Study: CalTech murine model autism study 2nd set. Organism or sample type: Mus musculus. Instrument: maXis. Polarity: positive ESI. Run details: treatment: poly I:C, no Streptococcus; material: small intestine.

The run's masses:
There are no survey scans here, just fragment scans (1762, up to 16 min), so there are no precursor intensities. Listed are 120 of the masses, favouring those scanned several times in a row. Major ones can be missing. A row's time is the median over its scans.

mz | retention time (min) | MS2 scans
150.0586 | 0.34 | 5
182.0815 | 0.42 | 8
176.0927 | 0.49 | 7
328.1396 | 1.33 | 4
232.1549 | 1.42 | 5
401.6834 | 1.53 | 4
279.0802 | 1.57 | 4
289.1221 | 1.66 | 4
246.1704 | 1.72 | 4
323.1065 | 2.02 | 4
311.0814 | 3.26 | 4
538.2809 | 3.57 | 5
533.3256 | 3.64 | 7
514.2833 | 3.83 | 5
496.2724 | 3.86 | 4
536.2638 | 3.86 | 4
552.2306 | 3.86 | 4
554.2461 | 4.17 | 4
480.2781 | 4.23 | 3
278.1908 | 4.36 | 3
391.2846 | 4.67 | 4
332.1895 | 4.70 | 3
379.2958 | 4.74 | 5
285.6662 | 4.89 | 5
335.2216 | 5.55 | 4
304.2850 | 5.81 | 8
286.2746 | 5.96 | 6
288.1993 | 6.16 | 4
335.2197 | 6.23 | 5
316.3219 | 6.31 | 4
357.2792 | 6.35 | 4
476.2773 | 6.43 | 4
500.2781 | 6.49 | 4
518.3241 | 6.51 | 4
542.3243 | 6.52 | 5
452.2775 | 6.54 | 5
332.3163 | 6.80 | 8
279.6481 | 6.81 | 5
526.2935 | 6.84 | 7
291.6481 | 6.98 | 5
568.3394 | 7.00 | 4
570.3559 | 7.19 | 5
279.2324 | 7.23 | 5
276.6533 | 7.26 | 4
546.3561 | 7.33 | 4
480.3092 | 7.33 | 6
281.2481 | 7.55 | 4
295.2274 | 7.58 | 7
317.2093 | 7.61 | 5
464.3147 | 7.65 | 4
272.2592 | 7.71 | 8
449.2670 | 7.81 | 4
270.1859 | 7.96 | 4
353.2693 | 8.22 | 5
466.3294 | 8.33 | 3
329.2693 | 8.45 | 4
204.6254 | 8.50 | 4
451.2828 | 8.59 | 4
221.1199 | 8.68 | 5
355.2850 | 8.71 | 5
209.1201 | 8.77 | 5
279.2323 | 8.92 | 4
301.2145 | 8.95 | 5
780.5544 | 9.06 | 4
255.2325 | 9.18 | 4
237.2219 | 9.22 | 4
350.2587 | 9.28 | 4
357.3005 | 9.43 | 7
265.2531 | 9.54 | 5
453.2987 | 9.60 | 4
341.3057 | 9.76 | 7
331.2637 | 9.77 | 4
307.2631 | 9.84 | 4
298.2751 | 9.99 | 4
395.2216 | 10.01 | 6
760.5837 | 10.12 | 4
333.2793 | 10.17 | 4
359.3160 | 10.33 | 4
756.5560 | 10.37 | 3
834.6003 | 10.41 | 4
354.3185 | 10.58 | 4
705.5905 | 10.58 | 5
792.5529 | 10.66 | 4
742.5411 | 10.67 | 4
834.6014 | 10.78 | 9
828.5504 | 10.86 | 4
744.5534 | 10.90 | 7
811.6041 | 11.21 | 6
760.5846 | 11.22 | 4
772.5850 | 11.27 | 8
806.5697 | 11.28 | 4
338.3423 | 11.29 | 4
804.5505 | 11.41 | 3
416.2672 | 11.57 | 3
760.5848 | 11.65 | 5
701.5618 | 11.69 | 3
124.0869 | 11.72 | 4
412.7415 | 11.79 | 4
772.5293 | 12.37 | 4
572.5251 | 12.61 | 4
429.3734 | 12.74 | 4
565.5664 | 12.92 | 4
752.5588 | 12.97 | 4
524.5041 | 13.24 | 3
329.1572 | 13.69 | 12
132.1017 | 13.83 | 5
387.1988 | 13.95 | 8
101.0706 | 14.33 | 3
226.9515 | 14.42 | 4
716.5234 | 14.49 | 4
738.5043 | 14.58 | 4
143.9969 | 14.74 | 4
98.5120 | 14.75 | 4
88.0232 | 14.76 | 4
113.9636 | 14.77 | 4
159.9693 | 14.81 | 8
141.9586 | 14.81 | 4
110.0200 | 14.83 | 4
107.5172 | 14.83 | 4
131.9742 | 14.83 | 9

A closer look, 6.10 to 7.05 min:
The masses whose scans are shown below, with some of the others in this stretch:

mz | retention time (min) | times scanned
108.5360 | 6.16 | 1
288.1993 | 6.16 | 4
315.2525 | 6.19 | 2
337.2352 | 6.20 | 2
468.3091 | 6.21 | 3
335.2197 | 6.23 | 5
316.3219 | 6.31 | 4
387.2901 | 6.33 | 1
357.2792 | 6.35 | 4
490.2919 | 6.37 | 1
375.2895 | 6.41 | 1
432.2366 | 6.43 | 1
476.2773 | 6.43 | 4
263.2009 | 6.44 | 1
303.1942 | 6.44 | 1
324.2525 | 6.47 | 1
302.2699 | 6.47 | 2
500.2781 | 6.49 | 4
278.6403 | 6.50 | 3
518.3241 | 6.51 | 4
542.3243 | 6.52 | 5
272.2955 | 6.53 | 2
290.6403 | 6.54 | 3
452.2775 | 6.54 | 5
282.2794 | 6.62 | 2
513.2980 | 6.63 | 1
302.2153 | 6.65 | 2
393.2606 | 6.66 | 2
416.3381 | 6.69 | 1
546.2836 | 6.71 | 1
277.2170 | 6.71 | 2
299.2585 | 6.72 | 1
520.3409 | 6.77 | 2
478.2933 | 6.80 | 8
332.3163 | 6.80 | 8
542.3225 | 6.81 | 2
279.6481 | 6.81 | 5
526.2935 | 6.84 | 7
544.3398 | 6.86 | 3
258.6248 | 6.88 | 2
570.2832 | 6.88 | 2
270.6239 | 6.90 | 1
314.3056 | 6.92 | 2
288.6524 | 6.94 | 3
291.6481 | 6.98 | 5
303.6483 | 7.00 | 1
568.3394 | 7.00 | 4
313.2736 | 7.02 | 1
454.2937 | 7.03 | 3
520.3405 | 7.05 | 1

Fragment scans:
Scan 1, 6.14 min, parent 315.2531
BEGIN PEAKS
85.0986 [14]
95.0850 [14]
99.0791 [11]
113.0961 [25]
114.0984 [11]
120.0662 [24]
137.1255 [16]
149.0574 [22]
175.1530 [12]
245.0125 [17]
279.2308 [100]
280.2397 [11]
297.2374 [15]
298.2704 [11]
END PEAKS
Likely formula C18H34O4 ([M+H]+, ion C18H35O4+).

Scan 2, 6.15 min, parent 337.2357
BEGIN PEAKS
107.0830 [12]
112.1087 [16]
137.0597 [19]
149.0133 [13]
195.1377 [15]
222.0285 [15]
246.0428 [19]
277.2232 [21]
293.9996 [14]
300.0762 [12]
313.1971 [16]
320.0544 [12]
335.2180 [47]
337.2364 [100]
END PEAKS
Appears at about the same time as scan 1, and the two masses fit one molecule, C18H34O4, as [M+H]+ there and [M+Na]+ here. That would make the ion C18H34NaO4+.

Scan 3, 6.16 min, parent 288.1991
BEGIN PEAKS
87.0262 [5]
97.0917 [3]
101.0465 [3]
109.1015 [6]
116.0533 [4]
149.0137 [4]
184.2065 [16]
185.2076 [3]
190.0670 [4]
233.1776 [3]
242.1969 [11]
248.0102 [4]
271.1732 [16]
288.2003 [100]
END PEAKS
Assigned product ions: 271.1732 C15H27O2S+, 184.2065 C12H26N+, 116.0533 C5H10NS+, 109.1015 C8H13+, 87.0262 C4H7S+. [M+H]+ of C15H29NO2S; a weak lead is 2-undecyl-1,3-thiazolidine-4-carboxylic Acid, CCCCCCCCCCCC1NC(C(=O)O)CS1 or something close to it.

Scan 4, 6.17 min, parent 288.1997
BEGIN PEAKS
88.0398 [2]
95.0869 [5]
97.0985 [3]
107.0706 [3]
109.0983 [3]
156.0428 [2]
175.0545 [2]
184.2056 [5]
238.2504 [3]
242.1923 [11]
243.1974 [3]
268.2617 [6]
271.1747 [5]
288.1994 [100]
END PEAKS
Tentative composition C15H30NO2S+.

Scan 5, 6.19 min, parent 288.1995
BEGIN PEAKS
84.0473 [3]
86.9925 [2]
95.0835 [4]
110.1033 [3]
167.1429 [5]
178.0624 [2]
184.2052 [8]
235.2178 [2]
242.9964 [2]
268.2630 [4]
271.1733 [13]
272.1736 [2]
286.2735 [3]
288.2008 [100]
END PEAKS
Peaks explained: 271.1733 C15H27O2S+, 184.2052 C12H26N+, 167.1429 C11H19O+. Likely formula C15H29NO2S ([M+H]+, ion C15H30NO2S+).

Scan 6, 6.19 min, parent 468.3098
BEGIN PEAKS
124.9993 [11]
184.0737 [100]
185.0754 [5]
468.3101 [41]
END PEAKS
Peaks explained: 184.0737 C5H15NO4P+, 124.9993 C2H6O4P+. Ion formula C22H47NO7P+; adduct and structure open. Confidence 1.00. Class: Glycerophospholipids.

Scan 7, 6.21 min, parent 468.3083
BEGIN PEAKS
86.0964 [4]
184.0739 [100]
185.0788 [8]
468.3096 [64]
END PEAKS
Fragment formulas: 184.0739 C5H15NO4P+, 86.0964 C5H12N+. Ion formula C22H47NO7P+; adduct and structure open. Confidence 1.00. Class: Glycerophospholipids.

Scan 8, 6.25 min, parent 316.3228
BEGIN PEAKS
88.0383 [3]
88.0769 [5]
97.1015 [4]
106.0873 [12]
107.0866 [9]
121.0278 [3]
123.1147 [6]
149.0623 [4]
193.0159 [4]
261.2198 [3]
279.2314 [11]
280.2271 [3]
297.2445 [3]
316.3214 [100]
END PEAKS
Tentative composition C19H42NO2+. This scan alone may not settle the call.

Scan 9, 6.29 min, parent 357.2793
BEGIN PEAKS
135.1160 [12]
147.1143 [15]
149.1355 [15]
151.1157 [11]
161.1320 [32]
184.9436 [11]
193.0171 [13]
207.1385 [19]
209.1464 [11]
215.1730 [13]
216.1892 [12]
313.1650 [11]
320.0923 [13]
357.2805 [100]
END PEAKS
Fragments: 207.1385 C13H19O2+, 161.1320 C12H17+. Tentative composition C24H37O2+.

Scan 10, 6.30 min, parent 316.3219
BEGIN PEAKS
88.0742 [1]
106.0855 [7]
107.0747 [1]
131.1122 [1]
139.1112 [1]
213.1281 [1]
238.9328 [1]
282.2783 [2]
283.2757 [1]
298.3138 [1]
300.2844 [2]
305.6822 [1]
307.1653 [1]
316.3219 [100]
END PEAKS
Tentative composition C19H42NO2+.

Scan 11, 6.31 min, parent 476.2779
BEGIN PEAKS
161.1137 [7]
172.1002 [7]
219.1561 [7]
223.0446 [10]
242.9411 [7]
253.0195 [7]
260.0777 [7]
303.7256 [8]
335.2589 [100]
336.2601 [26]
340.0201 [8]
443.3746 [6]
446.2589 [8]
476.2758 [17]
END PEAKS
Fragments are those of a lysophosphatidylethanolamine. Mass fits LPE 18:3, C23H42NO7P, as [M+H]+.

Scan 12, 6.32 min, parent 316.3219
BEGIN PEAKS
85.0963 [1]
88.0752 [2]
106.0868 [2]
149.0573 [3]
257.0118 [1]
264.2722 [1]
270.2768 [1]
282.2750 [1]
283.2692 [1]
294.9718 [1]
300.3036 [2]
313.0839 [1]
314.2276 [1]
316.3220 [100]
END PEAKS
Tentative composition C19H42NO2+. This scan alone may not settle the call.

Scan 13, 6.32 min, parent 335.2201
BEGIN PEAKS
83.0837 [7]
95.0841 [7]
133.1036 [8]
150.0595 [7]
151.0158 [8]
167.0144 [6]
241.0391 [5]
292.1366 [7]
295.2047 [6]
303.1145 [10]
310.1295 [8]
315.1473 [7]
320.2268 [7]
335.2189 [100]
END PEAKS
Tentative composition C18H32NaO4+. This scan alone may not settle the call.

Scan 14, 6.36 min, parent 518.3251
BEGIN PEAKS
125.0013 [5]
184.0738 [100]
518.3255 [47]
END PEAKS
Tentatively the lipid LPC 18:3 (C26H48NO7P, [M+H]+). This scan alone may not settle the call. Confidence 0.54.

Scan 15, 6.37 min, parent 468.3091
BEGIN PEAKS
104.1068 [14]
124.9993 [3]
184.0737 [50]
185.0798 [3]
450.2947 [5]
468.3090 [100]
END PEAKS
Lipid: LPC 14:0 (C22H46NO7P, [M+H]+).

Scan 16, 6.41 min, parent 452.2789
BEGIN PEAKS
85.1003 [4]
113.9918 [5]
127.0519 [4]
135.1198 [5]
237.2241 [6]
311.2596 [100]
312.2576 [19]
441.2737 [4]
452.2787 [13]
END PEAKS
Assigned product ions: 127.0519 C3H12O3P+, 85.1003 C6H13+. lysophosphatidylethanolamine; LPE 16:1; C21H42NO7P; [M+H]+. Double-bond position and branching are not determined.

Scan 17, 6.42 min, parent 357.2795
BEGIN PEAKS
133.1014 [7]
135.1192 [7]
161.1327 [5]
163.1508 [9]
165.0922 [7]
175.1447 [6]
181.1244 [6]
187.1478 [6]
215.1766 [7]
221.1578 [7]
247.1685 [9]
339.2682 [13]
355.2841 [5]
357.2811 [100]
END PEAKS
Ion formula C24H37O2+; adduct and structure open.

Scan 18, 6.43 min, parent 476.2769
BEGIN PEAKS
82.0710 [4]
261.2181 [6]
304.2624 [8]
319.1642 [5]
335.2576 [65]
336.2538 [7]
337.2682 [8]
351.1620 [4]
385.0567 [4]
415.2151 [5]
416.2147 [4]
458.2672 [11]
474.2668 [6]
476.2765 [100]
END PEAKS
Fragment formulas: 458.2672 C23H41NO6P+, 336.2538 C20H34NO3+, 335.2576 C21H35O3+. [M+H]+ of LPE 18:3, C23H42NO7P (rule-based lipid annotation).

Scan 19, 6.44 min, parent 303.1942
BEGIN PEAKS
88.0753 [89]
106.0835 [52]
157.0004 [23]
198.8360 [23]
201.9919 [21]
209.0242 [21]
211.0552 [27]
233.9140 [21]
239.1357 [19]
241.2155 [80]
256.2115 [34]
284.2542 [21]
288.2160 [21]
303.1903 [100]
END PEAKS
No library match. No formula scored well. Low-mass fragments fit 88.0753 C4H10NO+.

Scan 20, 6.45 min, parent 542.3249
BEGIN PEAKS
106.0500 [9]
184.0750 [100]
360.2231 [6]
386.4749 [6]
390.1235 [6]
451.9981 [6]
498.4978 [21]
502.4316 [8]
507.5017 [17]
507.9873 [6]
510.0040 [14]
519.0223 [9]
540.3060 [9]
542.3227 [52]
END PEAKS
Tentatively the lipid LPC 20:5 (C28H48NO7P, [M+H]+). Confidence 0.61.

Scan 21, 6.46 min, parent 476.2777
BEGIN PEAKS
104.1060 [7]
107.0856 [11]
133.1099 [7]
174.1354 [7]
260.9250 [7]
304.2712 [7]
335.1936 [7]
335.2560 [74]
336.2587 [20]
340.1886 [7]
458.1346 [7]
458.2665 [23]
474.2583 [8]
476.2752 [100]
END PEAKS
Assigned product ions: 458.2665 C23H41NO6P+, 107.0856 C8H11+. Tentative composition C23H43NO7P+.

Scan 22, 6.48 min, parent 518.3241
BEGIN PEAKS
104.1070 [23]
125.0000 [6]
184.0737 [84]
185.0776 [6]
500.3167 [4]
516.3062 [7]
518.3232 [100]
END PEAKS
Likely formula C26H48NO7P ([M+H]+, ion C26H49NO7P+). Confidence 0.88. Class: Glycerophospholipids.

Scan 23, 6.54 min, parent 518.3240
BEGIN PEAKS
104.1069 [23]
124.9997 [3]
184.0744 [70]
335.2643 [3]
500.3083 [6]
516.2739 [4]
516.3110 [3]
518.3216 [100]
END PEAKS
Tentatively the lipid LPC 18:3 (C26H48NO7P, [M+H]+). This scan alone may not settle the call. Confidence 0.59.

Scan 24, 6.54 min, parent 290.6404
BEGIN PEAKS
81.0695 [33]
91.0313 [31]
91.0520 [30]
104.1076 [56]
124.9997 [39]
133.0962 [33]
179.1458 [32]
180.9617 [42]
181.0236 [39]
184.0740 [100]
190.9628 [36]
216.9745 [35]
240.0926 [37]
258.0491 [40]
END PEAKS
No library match. No formula scored well. Low-mass fragments fit 81.0695 C6H9+.

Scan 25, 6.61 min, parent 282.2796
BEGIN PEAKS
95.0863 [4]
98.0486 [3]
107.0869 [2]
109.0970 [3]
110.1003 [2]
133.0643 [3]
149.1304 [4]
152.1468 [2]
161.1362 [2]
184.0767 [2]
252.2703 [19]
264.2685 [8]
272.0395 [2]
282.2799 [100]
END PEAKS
Ion formula C18H36NO+; adduct and structure open.

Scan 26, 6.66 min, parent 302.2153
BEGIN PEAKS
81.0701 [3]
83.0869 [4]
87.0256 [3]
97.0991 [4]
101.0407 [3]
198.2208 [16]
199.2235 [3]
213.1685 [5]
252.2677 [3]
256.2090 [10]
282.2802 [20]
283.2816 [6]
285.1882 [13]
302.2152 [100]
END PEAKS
Tentative composition C16H32NO2S+.

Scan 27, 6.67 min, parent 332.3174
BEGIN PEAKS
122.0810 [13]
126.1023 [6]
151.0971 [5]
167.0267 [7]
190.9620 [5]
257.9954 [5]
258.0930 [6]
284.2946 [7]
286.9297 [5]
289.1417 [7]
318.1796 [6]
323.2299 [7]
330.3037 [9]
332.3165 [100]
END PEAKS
Tentative composition C19H42NO3+. This scan alone may not settle the call.

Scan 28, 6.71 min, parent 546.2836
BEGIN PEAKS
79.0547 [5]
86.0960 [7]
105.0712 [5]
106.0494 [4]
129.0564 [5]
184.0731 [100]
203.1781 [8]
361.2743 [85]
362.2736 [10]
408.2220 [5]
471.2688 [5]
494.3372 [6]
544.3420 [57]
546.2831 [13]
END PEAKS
Assigned ions: 361.2743 C23H37O3+, 184.0731 C5H15NO4P+, 106.0494 C3H8NO3+, 86.0960 C5H12N+, 79.0547 C6H7+. Tentatively the lipid LPS 20:4 (C26H44NO9P, [M+H]+). Confidence 0.59.

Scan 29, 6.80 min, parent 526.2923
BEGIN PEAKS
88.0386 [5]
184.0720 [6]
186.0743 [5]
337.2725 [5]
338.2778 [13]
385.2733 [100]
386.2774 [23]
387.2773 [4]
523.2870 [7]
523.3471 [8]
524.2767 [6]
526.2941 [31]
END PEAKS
Assigned ions: 385.2733 C25H37O3+, 88.0386 C3H6NO2+. Ion formula C27H45NO7P+; adduct and structure open. Confidence 1.00. Class: Glycerophospholipids.

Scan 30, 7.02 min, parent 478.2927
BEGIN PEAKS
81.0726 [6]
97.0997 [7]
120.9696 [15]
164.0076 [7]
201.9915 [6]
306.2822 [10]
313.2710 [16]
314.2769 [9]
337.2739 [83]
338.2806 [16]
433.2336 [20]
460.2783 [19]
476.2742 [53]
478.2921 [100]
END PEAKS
LPE 18:2, C23H44NO7P, [M+H]+; lysophosphatidylethanolamine by its class-specific fragments.

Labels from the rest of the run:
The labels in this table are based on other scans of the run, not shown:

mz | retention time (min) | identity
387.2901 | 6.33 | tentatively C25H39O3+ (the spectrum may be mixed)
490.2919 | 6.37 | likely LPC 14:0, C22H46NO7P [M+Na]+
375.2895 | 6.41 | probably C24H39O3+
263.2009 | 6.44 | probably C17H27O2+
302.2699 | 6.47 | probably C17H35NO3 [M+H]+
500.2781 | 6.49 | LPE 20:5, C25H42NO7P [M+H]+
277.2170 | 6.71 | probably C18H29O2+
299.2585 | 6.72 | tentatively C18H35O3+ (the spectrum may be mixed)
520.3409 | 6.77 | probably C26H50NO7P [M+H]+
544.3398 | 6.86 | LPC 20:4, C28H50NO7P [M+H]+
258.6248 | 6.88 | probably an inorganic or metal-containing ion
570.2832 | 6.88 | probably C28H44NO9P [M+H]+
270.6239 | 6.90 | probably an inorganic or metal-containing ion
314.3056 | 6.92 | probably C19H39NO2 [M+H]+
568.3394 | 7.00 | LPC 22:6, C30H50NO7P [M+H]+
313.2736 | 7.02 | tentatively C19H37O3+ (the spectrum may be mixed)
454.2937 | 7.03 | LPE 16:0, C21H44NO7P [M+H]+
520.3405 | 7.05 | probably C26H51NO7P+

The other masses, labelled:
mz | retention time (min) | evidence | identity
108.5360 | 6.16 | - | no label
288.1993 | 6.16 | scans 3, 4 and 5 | tentatively 2-undecyl-1,3-thiazolidine-4-carboxylic Acid or an isomer, C15H29NO2S [M+H]+
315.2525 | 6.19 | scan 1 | probably C18H34O4 [M+H]+
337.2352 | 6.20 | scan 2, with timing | probably [M+Na]+ of the molecule that gives 315.2525 (C18H34O4)
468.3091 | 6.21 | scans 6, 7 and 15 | LPC 14:0, C22H46NO7P [M+H]+
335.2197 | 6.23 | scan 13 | tentatively C18H32NaO4+
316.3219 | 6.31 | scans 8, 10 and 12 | tentatively C19H42NO2+
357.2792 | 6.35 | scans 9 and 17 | tentatively C24H37O2+
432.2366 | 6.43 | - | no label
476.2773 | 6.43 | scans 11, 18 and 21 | LPE 18:3, C23H42NO7P [M+H]+
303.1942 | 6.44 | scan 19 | no label
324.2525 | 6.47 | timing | probably [M+Na]+ of the molecule that gives 302.2699 (C17H35NO3)
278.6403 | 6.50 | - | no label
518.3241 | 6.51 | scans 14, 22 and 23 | tentatively LPC 18:3, C26H48NO7P [M+H]+
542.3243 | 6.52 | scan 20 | tentatively LPC 20:5, C28H48NO7P [M+H]+
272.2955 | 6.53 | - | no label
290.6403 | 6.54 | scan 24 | no label
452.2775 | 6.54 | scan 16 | LPE 16:1, C21H42NO7P [M+H]+
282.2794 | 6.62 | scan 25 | probably C18H36NO+
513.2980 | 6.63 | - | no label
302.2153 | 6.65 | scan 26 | tentatively C16H32NO2S+
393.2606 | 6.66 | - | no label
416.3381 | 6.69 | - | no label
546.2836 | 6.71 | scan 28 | tentatively LPS 20:4, C26H44NO9P [M+H]+
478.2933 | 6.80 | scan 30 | LPE 18:2, C23H44NO7P [M+H]+
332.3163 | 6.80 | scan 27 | tentatively C19H42NO3+
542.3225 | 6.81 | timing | probably [M+Na]+ of the molecule that gives 520.3409 (C26H50NO7P)
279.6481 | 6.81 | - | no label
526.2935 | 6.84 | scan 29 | C27H45NO7P+
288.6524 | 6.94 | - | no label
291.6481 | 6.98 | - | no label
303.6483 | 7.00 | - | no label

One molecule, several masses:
- At 6.19 min, 2 masses probably come from one molecule, C18H34O4: 315.2525 [M+H]+ and 337.2352 [M+Na]+.
- At 6.47 min, 2 masses probably come from one molecule, C17H35NO3: 302.2699 [M+H]+ and 324.2525 [M+Na]+.
- At 6.77 min, 2 masses probably come from one molecule, C26H50NO7P: 520.3409 [M+H]+ and 542.3225 [M+Na]+.